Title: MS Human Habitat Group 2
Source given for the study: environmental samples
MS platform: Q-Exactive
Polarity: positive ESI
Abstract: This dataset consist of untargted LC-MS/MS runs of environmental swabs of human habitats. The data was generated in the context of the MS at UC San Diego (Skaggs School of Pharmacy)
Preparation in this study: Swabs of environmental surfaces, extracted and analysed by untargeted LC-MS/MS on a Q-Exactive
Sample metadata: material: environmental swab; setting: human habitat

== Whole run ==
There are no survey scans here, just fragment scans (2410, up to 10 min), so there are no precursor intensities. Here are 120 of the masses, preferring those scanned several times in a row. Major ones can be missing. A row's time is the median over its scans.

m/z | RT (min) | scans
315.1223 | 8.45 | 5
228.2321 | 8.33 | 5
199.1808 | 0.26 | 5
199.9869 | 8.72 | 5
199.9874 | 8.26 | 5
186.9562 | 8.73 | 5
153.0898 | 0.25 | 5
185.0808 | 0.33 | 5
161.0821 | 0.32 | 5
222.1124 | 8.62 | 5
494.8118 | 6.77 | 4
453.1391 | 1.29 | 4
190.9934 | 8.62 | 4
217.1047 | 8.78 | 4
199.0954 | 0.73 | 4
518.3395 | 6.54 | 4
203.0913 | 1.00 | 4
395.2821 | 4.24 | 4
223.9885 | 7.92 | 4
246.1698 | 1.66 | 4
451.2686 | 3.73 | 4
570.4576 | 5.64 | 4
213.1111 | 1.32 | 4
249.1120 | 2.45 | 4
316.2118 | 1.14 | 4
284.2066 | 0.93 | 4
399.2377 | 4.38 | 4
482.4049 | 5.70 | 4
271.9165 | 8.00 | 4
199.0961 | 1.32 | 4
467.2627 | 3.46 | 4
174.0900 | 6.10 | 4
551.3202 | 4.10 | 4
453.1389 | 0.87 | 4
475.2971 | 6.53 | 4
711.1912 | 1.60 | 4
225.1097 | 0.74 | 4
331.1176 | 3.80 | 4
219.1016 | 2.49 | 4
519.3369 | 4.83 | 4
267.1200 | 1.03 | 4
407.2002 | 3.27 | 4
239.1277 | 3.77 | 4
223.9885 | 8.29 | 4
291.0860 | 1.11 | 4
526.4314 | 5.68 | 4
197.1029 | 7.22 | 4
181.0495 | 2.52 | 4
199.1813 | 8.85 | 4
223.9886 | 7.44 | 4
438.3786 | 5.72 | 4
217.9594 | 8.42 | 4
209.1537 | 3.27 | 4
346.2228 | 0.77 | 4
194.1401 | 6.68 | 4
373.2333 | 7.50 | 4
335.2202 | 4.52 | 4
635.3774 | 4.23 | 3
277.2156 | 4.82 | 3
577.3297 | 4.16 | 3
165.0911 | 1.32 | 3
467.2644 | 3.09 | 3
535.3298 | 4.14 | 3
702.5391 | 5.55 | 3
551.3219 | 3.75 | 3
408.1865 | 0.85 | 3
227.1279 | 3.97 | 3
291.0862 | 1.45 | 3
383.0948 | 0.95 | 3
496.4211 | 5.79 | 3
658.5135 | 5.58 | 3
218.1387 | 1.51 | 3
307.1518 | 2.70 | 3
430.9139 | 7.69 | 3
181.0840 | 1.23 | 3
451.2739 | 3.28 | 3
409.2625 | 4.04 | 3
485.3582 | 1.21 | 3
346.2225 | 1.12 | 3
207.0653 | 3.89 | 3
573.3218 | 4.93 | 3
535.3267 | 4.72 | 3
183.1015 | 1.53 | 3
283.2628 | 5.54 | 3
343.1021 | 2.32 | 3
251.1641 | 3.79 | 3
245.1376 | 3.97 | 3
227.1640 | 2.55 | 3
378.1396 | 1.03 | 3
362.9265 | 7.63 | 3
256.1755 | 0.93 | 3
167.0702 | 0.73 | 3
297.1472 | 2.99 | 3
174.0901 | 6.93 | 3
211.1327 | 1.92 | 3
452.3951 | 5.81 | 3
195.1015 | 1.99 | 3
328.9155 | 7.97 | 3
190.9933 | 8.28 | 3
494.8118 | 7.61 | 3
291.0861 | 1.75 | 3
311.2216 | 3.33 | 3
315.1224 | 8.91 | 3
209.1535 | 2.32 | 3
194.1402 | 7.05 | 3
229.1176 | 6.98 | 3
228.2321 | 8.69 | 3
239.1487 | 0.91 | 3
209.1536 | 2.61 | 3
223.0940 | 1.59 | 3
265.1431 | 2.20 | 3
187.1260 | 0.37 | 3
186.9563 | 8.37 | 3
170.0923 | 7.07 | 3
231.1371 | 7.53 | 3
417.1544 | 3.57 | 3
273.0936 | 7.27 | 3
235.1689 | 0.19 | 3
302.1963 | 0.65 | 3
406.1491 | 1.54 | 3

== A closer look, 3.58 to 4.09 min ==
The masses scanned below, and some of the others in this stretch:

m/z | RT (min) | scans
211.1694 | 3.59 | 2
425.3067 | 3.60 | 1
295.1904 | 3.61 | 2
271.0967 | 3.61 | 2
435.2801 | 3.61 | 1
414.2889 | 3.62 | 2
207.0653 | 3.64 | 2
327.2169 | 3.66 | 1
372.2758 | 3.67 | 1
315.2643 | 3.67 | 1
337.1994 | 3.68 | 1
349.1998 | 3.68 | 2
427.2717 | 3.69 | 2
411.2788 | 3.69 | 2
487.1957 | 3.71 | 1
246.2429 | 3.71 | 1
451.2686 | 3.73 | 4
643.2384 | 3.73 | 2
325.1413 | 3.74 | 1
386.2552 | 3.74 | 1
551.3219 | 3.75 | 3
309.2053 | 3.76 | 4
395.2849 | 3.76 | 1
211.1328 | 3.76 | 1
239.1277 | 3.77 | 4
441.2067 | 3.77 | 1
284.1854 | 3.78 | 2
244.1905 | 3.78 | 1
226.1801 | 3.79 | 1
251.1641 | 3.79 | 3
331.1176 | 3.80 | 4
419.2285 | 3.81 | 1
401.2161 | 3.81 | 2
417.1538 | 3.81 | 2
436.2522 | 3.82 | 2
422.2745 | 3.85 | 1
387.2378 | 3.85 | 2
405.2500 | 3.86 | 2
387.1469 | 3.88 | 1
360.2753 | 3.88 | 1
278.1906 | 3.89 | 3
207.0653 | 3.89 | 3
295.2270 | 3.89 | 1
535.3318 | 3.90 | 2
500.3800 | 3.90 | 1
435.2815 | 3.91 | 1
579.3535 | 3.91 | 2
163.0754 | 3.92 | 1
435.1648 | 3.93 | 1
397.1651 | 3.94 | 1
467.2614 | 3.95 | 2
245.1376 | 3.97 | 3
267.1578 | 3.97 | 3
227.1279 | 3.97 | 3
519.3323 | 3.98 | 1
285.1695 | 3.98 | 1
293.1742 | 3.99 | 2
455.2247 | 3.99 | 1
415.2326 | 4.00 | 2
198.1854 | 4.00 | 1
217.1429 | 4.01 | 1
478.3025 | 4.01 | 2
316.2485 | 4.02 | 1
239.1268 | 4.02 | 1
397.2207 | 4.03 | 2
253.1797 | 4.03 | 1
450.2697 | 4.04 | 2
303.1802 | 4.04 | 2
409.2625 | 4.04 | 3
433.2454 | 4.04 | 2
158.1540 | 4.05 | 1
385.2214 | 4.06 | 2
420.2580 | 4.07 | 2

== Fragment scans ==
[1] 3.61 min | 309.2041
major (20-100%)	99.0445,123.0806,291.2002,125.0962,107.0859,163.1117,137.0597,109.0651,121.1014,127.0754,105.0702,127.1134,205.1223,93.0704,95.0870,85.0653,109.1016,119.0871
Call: Fragments with one fitting formula: 109.1016 C8H13+, 109.0651 C7H9O+, 107.0859 C8H11+, 105.0702 C8H9+, 99.0445 C5H7O2+, 93.0704 C7H9+, 85.0653 C5H9O+. Formula: undetermined. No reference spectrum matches.

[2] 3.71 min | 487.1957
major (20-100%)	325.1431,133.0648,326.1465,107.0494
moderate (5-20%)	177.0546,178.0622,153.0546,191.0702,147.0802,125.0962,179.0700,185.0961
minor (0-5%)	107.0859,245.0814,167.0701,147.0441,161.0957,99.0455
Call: Precursor loses C6H10O5 to 325.1431. Ranked ion formulas (unconfirmed): C26H31O9+ 0.88. If C26H31O9+: assigned product ions: 325.1431 C20H21O4+, 245.0814 C14H13O4+, 191.0702 C11H11O3+, 185.0961 C13H13O+, 179.0700 C10H11O3+, 177.0546 C10H9O3+, 167.0701 C9H11O3+, 161.0957 C11H13O+, 153.0546 C8H9O3+, 147.0802 C10H11O+, 147.0441 C9H7O2+, 133.0648 C9H9O+, 107.0859 C8H11+, 107.0494 C7H7O+. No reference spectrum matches.

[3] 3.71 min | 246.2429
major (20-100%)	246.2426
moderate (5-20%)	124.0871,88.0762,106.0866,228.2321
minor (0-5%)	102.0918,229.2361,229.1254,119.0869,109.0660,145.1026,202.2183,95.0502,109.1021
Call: Ion formula C14H32NO2+; adduct and structure open.
Peak assignments:
  109.1021: C8H13+
  228.2321: C14H30NO+
  246.2426: precursor

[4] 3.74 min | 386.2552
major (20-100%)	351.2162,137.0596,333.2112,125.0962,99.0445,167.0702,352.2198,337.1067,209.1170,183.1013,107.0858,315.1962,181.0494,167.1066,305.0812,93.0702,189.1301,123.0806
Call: Fragments with one fitting formula: 107.0858 C8H11+, 99.0445 C5H7O2+, 93.0702 C7H9+. Formula: undetermined. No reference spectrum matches.

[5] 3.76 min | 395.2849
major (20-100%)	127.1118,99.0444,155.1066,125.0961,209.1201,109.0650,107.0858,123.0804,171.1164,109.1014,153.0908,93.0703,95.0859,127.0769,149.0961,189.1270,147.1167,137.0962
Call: Fragments with one fitting formula: 171.1164 C13H15+, 147.1167 C11H15+, 109.1014 C8H13+, 109.0650 C7H9O+, 107.0858 C8H11+, 99.0444 C5H7O2+, 95.0859 C7H11+, 93.0703 C7H9+. Formula: undetermined. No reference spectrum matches.

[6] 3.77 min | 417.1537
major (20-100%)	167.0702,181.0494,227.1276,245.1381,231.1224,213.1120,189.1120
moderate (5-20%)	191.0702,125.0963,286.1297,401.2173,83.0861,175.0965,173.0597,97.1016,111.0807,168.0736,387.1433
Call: Ion formula probably C22H25O8+.
Peak assignments:
  83.0861: C6H11+
  97.1016: C7H13+
  111.0807: C7H11O+
  167.0702: C9H11O3+
  173.0597: C11H9O2+
  175.0965: C8H15O4+
  181.0494: C9H9O4+
  189.1120: C9H17O4+
  191.0702: C11H11O3+
  213.1120: C11H17O4+
  227.1276: C12H19O4+
  231.1224: C11H19O5+
  387.1433: C21H23O7+

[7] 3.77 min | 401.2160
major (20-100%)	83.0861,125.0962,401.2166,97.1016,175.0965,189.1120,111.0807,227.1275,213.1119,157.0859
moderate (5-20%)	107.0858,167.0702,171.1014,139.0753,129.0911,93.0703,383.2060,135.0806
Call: Ion formula probably C20H33O8+.
Peak assignments:
  83.0861: C6H11+
  93.0703: C7H9+
  97.1016: C7H13+
  107.0858: C8H11+
  111.0807: C7H11O+
  129.0911: C7H13O2+
  139.0753: C8H11O2+
  157.0859: C8H13O3+
  167.0702: C9H11O3+
  171.1014: C9H15O3+
  175.0965: C8H15O4+
  189.1120: C9H17O4+
  213.1119: C11H17O4+
  227.1275: C12H19O4+
  383.2060: C20H31O7+
  401.2166: precursor

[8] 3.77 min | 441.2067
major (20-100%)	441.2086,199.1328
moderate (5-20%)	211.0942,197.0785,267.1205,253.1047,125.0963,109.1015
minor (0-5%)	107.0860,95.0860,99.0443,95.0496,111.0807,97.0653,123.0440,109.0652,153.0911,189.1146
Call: Ion formula probably C20H34NaO9+. This ion alone may not settle the call.
Peak assignments:
  95.0496: C6H7O+
  95.0860: C7H11+
  97.0653: C6H9O+
  99.0443: C5H7O2+
  107.0860: C8H11+
  109.0652: C7H9O+
  109.1015: C8H13+
  111.0807: C7H11O+
  123.0440: C7H7O2+
  153.0911: C9H13O2+
  197.0785: C8H14NaO4+
  199.1328: C11H19O3+
  211.0942: C9H16NaO4+
  253.1047: C11H18NaO5+
  267.1205: C12H20NaO5+
  441.2086: precursor

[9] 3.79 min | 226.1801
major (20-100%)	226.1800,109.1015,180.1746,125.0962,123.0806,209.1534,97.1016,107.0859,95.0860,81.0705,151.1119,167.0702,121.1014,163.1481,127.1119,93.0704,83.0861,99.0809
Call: Ion formula C13H24NO2+; adduct and structure open.
Peak assignments:
  81.0705: C6H9+
  83.0861: C6H11+
  93.0704: C7H9+
  95.0860: C7H11+
  97.1016: C7H13+
  99.0809: C6H11O+
  107.0859: C8H11+
  109.1015: C8H13+
  127.1119: C8H15O+
  151.1119: C10H15O+
  163.1481: C12H19+
  180.1746: C12H22N+
  209.1534: C13H21O2+
  226.1800: precursor

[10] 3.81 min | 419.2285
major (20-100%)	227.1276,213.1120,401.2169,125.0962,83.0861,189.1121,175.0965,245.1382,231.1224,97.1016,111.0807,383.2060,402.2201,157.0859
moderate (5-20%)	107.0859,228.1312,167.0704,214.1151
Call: Ion formula probably C20H35O9+.
Peak assignments:
  83.0861: C6H11+
  97.1016: C7H13+
  107.0859: C8H11+
  111.0807: C7H11O+
  157.0859: C8H13O3+
  167.0704: C9H11O3+
  175.0965: C8H15O4+
  189.1121: C9H17O4+
  213.1120: C11H17O4+
  227.1276: C12H19O4+
  231.1224: C11H19O5+
  245.1382: C12H21O5+
  383.2060: C20H31O7+
  401.2169: C20H33O8+

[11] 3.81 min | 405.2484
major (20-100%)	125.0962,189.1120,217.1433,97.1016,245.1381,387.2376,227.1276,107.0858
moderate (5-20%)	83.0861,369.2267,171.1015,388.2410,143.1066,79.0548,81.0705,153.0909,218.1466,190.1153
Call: Ion formula probably C20H37O8+.
Peak assignments:
  79.0548: C6H7+
  81.0705: C6H9+
  83.0861: C6H11+
  97.1016: C7H13+
  107.0858: C8H11+
  143.1066: C8H15O2+
  153.0909: C9H13O2+
  171.1015: C9H15O3+
  189.1120: C9H17O4+
  217.1433: C11H21O4+
  227.1276: C12H19O4+
  245.1381: C12H21O5+
  369.2267: C20H33O6+
  387.2376: C20H35O7+

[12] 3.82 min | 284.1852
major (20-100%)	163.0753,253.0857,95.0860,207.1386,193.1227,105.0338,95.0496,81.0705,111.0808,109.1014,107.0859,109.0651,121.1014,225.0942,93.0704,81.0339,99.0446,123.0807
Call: Likely formula C15H22O4 ([M+NH4]+, ion C15H26NO4+).
Peak assignments:
  81.0339: C5H5O+
  81.0705: C6H9+
  93.0704: C7H9+
  95.0496: C6H7O+
  95.0860: C7H11+
  99.0446: C5H7O2+
  105.0338: C7H5O+
  107.0859: C8H11+
  109.0651: C7H9O+
  109.1014: C8H13+
  111.0808: C7H11O+
  193.1227: C12H17O2+
  207.1386: C13H19O2+

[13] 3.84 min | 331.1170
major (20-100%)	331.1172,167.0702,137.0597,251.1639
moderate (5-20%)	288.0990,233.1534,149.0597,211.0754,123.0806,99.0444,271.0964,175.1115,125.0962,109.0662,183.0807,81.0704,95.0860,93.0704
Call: Likely formula C18H18O6 ([M+H]+, ion C18H19O6+).
Peak assignments:
  81.0704: C6H9+
  93.0704: C7H9+
  95.0860: C7H11+
  99.0444: C5H7O2+
  137.0597: C8H9O2+
  149.0597: C9H9O2+
  167.0702: C9H11O3+
  175.1115: C12H15O+
  183.0807: C13H11O+
  211.0754: C14H11O2+
  271.0964: C16H15O4+
  288.0990: C16H16O5+•
  331.1172: precursor

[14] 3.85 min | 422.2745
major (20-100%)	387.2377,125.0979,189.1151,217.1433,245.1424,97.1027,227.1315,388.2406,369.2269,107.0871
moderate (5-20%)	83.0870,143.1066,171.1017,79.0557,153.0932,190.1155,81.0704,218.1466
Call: Ion formula probably C20H40NO8+. A better scan would help confirm this.
Peak assignments:
  81.0704: C6H9+
  143.1066: C8H15O2+
  171.1017: C9H15O3+
  189.1151: C12H15NO+•
  217.1433: C11H21O4+
  227.1315: C15H17NO+•
  369.2269: C20H33O6+
  387.2377: C20H35O7+

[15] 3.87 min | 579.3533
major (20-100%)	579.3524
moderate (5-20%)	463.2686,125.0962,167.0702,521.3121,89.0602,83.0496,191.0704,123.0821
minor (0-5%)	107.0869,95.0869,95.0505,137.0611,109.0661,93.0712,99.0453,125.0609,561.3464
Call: Fragments with one fitting formula: 89.0602 C4H9O2+, 83.0496 C5H7O+. Formula: undetermined. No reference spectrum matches.

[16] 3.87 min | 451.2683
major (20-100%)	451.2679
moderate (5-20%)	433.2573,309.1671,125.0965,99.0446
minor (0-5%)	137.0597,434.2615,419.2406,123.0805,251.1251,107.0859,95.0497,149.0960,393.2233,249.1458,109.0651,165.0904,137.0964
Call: Precursor loses H2O to 433.2573. Fragments with one fitting formula: 137.0964 C9H13O+, 109.0651 C7H9O+, 107.0859 C8H11+, 99.0446 C5H7O2+, 95.0497 C6H7O+. Ranked ion formulas (unconfirmed): C23H40NaO7+ 0.23. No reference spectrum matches.

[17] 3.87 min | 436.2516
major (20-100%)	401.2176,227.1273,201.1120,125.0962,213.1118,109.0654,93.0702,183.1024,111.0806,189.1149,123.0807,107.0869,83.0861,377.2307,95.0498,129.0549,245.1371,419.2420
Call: Ion formula probably C20H38NO9+. A better scan would help confirm this.
Peak assignments:
  83.0861: C6H11+
  93.0702: C7H9+
  95.0498: C6H7O+
  109.0654: C7H9O+
  111.0806: C7H11O+
  129.0549: C6H9O3+
  183.1024: C10H15O3+
  189.1149: C12H15NO+•
  201.1120: C10H17O4+
  213.1118: C11H17O4+
  227.1273: C12H19O4+
  401.2176: C20H33O8+

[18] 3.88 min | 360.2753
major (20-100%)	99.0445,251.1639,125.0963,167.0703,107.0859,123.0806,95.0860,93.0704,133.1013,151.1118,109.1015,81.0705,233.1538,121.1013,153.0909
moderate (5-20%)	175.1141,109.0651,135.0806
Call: Fragments with one fitting formula: 133.1013 C10H13+, 109.1015 C8H13+, 109.0651 C7H9O+, 107.0859 C8H11+, 99.0445 C5H7O2+, 95.0860 C7H11+, 93.0704 C7H9+, 81.0705 C6H9+. Ranked ion formulas (unconfirmed): C19H38NO5+ 0.49. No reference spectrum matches.

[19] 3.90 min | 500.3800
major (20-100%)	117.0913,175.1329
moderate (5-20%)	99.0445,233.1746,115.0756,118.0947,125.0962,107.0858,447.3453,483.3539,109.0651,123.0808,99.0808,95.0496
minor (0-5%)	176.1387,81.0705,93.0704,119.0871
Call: Tentatively PPG (8), CC(O)COC(C)COC(C)COC(C)COC(C)COC(C)COC(C)COC(C)CO or a related isomer (C24H50O9, [M+NH4]+).
Ranked candidates for C24H50O9 [M+NH4]+:
  PPG (8), CC(O)COC(C)COC(C)COC(C)COC(C)COC(C)COC(C)COC(C)CO, p=0.22
  CC(O)COC(C)COC(C)COC(C)COCC(C)OCC(C)OCC(C)OCC(C)O, p=0.04
  OCCCOCCCOCCCOCCCOCCCOCCCOCCCOCCCO, p=0.03
  other, p=0.71
Peak assignments:
  81.0705: C6H9+
  93.0704: C7H9+
  95.0496: C6H7O+
  99.0445: C5H7O2+
  99.0808: C6H11O+
  107.0858: C8H11+
  109.0651: C7H9O+
  115.0756: C6H11O2+
  117.0913: C6H13O2+
  175.1329: C9H19O3+
  233.1746: C12H25O4+
  483.3539: C24H51O9+

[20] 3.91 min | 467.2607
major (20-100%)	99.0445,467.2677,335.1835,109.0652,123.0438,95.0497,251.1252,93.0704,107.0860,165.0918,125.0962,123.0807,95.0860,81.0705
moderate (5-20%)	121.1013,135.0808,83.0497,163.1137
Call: Fragments with one fitting formula: 165.0918 C10H13O2+, 109.0652 C7H9O+, 107.0860 C8H11+, 99.0445 C5H7O2+, 95.0860 C7H11+, 95.0497 C6H7O+, 93.0704 C7H9+, 83.0497 C5H7O+, 81.0705 C6H9+. Ranked ion formulas (unconfirmed): C20H39N2O10+ 0.13. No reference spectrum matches.

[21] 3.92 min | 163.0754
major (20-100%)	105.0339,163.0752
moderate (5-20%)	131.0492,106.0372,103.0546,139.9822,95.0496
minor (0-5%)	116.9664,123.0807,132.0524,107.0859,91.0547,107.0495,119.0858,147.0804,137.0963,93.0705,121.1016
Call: Ion formula C10H11O2+; adduct and structure open.
Peak assignments:
  95.0496: C6H7O+
  103.0546: C8H7+
  105.0339: C7H5O+
  131.0492: C9H7O+
  163.0752: precursor

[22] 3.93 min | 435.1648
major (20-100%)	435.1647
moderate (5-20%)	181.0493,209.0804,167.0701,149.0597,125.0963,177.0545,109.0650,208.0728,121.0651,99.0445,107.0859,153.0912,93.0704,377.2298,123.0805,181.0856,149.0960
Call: Ion formula probably C22H27O9+.
Peak assignments:
  93.0704: C7H9+
  99.0445: C5H7O2+
  107.0859: C8H11+
  109.0650: C7H9O+
  121.0651: C8H9O+
  149.0597: C9H9O2+
  149.0960: C10H13O+
  153.0912: C9H13O2+
  167.0701: C9H11O3+
  177.0545: C10H9O3+
  181.0493: C9H9O4+
  181.0856: C10H13O3+
  208.0728: C11H12O4+•
  209.0804: C11H13O4+
  435.1647: precursor

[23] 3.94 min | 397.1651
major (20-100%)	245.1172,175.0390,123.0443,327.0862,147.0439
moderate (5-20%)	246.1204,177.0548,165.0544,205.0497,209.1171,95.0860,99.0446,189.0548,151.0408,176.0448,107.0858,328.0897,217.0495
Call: Ion formula probably C23H25O6+.
Peak assignments:
  95.0860: C7H11+
  99.0446: C5H7O2+
  107.0858: C8H11+
  123.0443: C7H7O2+
  147.0439: C9H7O2+
  165.0544: C9H9O3+
  175.0390: C10H7O3+
  177.0548: C10H9O3+
  189.0548: C11H9O3+
  205.0497: C11H9O4+
  209.1171: C12H17O3+
  217.0495: C12H9O4+
  245.1172: C15H17O3+
  327.0862: C18H15O6+

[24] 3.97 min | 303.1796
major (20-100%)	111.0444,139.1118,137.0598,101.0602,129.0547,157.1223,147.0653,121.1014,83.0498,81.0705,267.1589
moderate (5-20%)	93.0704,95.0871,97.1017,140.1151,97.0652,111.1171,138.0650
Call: Ion formula C15H27O6+; adduct and structure open.
Peak assignments:
  81.0705: C6H9+
  83.0498: C5H7O+
  93.0704: C7H9+
  97.0652: C6H9O+
  97.1017: C7H13+
  101.0602: C5H9O2+
  111.0444: C6H7O2+
  111.1171: C8H15+
  129.0547: C6H9O3+
  137.0598: C8H9O2+
  139.1118: C9H15O+
  147.0653: C6H11O4+
  157.1223: C9H17O2+
  267.1589: C15H23O4+

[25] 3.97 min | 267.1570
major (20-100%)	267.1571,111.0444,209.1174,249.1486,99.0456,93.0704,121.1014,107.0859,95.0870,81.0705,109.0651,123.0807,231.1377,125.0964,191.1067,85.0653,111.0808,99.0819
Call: Ion formula probably C13H24NaO4+. This ion alone may not settle the call.
Peak assignments:
  81.0705: C6H9+
  85.0653: C5H9O+
  93.0704: C7H9+
  107.0859: C8H11+
  109.0651: C7H9O+
  111.0444: C6H7O2+
  111.0808: C7H11O+
  267.1571: precursor

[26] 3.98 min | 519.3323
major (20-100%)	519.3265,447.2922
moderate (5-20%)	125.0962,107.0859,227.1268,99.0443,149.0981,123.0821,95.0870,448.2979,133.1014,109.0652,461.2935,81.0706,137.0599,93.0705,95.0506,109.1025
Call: Fragments with one fitting formula: 133.1014 C10H13+, 109.0652 C7H9O+, 107.0859 C8H11+, 99.0443 C5H7O2+, 93.0705 C7H9+, 81.0706 C6H9+. Formula: undetermined. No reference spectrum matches.

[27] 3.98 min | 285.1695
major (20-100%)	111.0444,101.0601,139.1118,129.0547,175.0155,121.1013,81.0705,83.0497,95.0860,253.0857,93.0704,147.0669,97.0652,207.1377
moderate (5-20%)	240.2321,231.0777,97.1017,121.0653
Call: Ion formula C15H25O5+; adduct and structure open.
Peak assignments:
  81.0705: C6H9+
  83.0497: C5H7O+
  93.0704: C7H9+
  95.0860: C7H11+
  97.0652: C6H9O+
  97.1017: C7H13+
  101.0601: C5H9O2+
  111.0444: C6H7O2+
  121.0653: C8H9O+
  129.0547: C6H9O3+
  139.1118: C9H15O+
  207.1377: C13H19O2+

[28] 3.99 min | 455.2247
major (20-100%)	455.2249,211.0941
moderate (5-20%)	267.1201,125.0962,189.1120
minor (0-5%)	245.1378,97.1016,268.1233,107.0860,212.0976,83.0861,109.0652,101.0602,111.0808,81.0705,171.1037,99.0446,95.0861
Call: Ion formula probably C21H36NaO9+.
Peak assignments:
  81.0705: C6H9+
  83.0861: C6H11+
  95.0861: C7H11+
  97.1016: C7H13+
  99.0446: C5H7O2+
  101.0602: C5H9O2+
  107.0860: C8H11+
  109.0652: C7H9O+
  111.0808: C7H11O+
  189.1120: C9H17O4+
  211.0941: C9H16NaO4+
  245.1378: C12H21O5+
  267.1201: C12H20NaO5+
  455.2249: precursor

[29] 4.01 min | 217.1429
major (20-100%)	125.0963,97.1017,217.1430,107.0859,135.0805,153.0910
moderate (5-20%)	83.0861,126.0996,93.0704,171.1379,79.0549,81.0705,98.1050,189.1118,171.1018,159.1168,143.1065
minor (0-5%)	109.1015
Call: Tentatively azelaic acid monoethyl ester, CCOC(=O)CCCCCCCC(=O)O (C11H20O4, [M+H]+).
Ranked candidates for C11H20O4 [M+H]+:
  azelaic acid monoethyl ester, CCOC(=O)CCCCCCCC(=O)O, p=0.55
  Undecanedioic acid, O=C(O)CCCCCCCCCC(=O)O, p=0.03
  other, p=0.42
Peak assignments:
  79.0549: C6H7+
  81.0705: C6H9+
  83.0861: C6H11+
  93.0704: C7H9+
  97.1017: C7H13+
  107.0859: C8H11+
  109.1015: C8H13+
  143.1065: C8H15O2+
  153.0910: C9H13O2+
  171.1018: C9H15O3+
  171.1379: C10H19O2+
  189.1118: C9H17O4+
  217.1430: precursor

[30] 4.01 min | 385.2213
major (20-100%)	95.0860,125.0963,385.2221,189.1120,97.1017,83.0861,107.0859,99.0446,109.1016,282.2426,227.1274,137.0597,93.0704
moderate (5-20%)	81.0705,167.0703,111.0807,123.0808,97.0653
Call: Ion formula probably C20H33O7+. This ion alone may not settle the call.
Peak assignments:
  81.0705: C6H9+
  83.0861: C6H11+
  93.0704: C7H9+
  95.0860: C7H11+
  97.0653: C6H9O+
  97.1017: C7H13+
  99.0446: C5H7O2+
  107.0859: C8H11+
  109.1016: C8H13+
  111.0807: C7H11O+
  137.0597: C8H9O2+
  167.0703: C9H11O3+
  189.1120: C9H17O4+
  227.1274: C12H19O4+
  385.2221: precursor

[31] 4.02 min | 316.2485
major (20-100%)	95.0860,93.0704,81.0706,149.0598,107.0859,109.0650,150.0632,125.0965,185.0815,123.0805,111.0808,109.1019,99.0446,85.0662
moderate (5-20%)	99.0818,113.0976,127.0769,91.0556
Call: Likely formula C17H30O4 ([M+NH4]+, ion C17H34NO4+).
Peak assignments:
  81.0706: C6H9+
  93.0704: C7H9+
  95.0860: C7H11+
  99.0446: C5H7O2+
  107.0859: C8H11+
  109.0650: C7H9O+
  109.1019: C8H13+
  111.0808: C7H11O+
  149.0598: C9H9O2+

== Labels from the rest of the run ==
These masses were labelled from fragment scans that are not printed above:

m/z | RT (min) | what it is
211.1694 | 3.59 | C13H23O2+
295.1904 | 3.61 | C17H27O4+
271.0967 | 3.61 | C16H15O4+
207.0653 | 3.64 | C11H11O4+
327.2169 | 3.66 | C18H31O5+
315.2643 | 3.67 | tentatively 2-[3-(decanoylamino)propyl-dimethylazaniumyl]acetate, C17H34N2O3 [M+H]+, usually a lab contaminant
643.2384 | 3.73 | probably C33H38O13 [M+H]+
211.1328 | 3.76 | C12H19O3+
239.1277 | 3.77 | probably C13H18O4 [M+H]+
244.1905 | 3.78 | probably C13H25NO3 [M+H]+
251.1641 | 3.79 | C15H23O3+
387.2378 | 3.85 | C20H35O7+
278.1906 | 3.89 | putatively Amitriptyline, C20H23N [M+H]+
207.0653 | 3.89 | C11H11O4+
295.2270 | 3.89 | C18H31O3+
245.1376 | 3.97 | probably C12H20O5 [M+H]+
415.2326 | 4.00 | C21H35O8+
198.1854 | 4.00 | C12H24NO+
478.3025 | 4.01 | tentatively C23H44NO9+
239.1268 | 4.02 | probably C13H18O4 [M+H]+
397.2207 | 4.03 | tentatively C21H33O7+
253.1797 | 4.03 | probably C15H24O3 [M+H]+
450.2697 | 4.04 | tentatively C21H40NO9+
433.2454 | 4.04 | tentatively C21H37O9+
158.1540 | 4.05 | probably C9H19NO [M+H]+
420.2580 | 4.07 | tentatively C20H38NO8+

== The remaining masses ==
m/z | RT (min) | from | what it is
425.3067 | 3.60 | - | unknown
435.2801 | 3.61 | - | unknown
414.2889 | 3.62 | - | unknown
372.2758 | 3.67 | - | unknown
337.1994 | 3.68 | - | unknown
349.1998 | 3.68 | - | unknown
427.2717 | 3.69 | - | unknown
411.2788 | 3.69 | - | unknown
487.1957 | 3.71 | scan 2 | unknown
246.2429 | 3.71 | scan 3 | C14H32NO2+
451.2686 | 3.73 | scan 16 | unknown
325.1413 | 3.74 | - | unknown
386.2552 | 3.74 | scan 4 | unknown
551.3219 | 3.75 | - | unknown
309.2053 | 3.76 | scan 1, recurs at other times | unknown (perhaps background, or a peak's tail)
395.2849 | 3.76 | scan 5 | unknown
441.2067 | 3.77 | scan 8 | tentatively C20H34NaO9+
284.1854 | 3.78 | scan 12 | probably C15H22O4 [M+NH4]+
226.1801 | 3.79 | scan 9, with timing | probably [M+H-H2O]+ of the molecule that gives 244.1905 (C13H25NO3)
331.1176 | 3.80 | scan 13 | probably C18H18O6 [M+H]+
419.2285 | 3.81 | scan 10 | tentatively C20H35O9+
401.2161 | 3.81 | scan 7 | tentatively C20H33O8+
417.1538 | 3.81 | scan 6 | tentatively C22H25O8+
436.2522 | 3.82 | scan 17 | tentatively C20H38NO9+
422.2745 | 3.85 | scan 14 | tentatively C20H40NO8+
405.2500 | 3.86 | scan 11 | tentatively C20H37O8+
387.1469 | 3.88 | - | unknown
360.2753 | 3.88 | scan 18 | unknown
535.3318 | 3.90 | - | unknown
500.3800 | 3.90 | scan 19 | tentatively PPG (8) or an isomer, C24H50O9 [M+NH4]+, usually a lab contaminant
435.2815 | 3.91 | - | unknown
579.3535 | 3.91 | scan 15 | unknown
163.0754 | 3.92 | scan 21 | C10H11O2+
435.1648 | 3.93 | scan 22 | tentatively C22H27O9+
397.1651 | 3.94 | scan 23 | tentatively C23H25O6+
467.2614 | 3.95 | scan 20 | unknown
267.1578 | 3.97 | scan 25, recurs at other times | tentatively C13H24NaO4+ (perhaps background, or a peak's tail)
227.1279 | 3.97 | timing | probably [M+H-H2O]+ of the molecule that gives 245.1376 (C12H20O5)
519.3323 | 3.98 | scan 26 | unknown
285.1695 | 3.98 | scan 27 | C15H25O5+
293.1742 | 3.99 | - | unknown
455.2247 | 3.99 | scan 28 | tentatively C21H36NaO9+
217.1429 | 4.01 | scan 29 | tentatively azelaic acid monoethyl ester, C11H20O4 [M+H]+
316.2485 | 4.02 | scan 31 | probably C17H30O4 [M+NH4]+
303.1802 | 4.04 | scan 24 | C15H27O6+
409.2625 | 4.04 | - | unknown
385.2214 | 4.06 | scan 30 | tentatively C20H33O7+

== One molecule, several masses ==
- At 3.78 min, 2 masses probably come from one molecule, C13H25NO3: 244.1905 [M+H]+ and 226.1801 [M+H-H2O]+.
- At 3.97 min, 2 masses probably come from one molecule, C12H20O5: 245.1376 [M+H]+ and 227.1279 [M+H-H2O]+.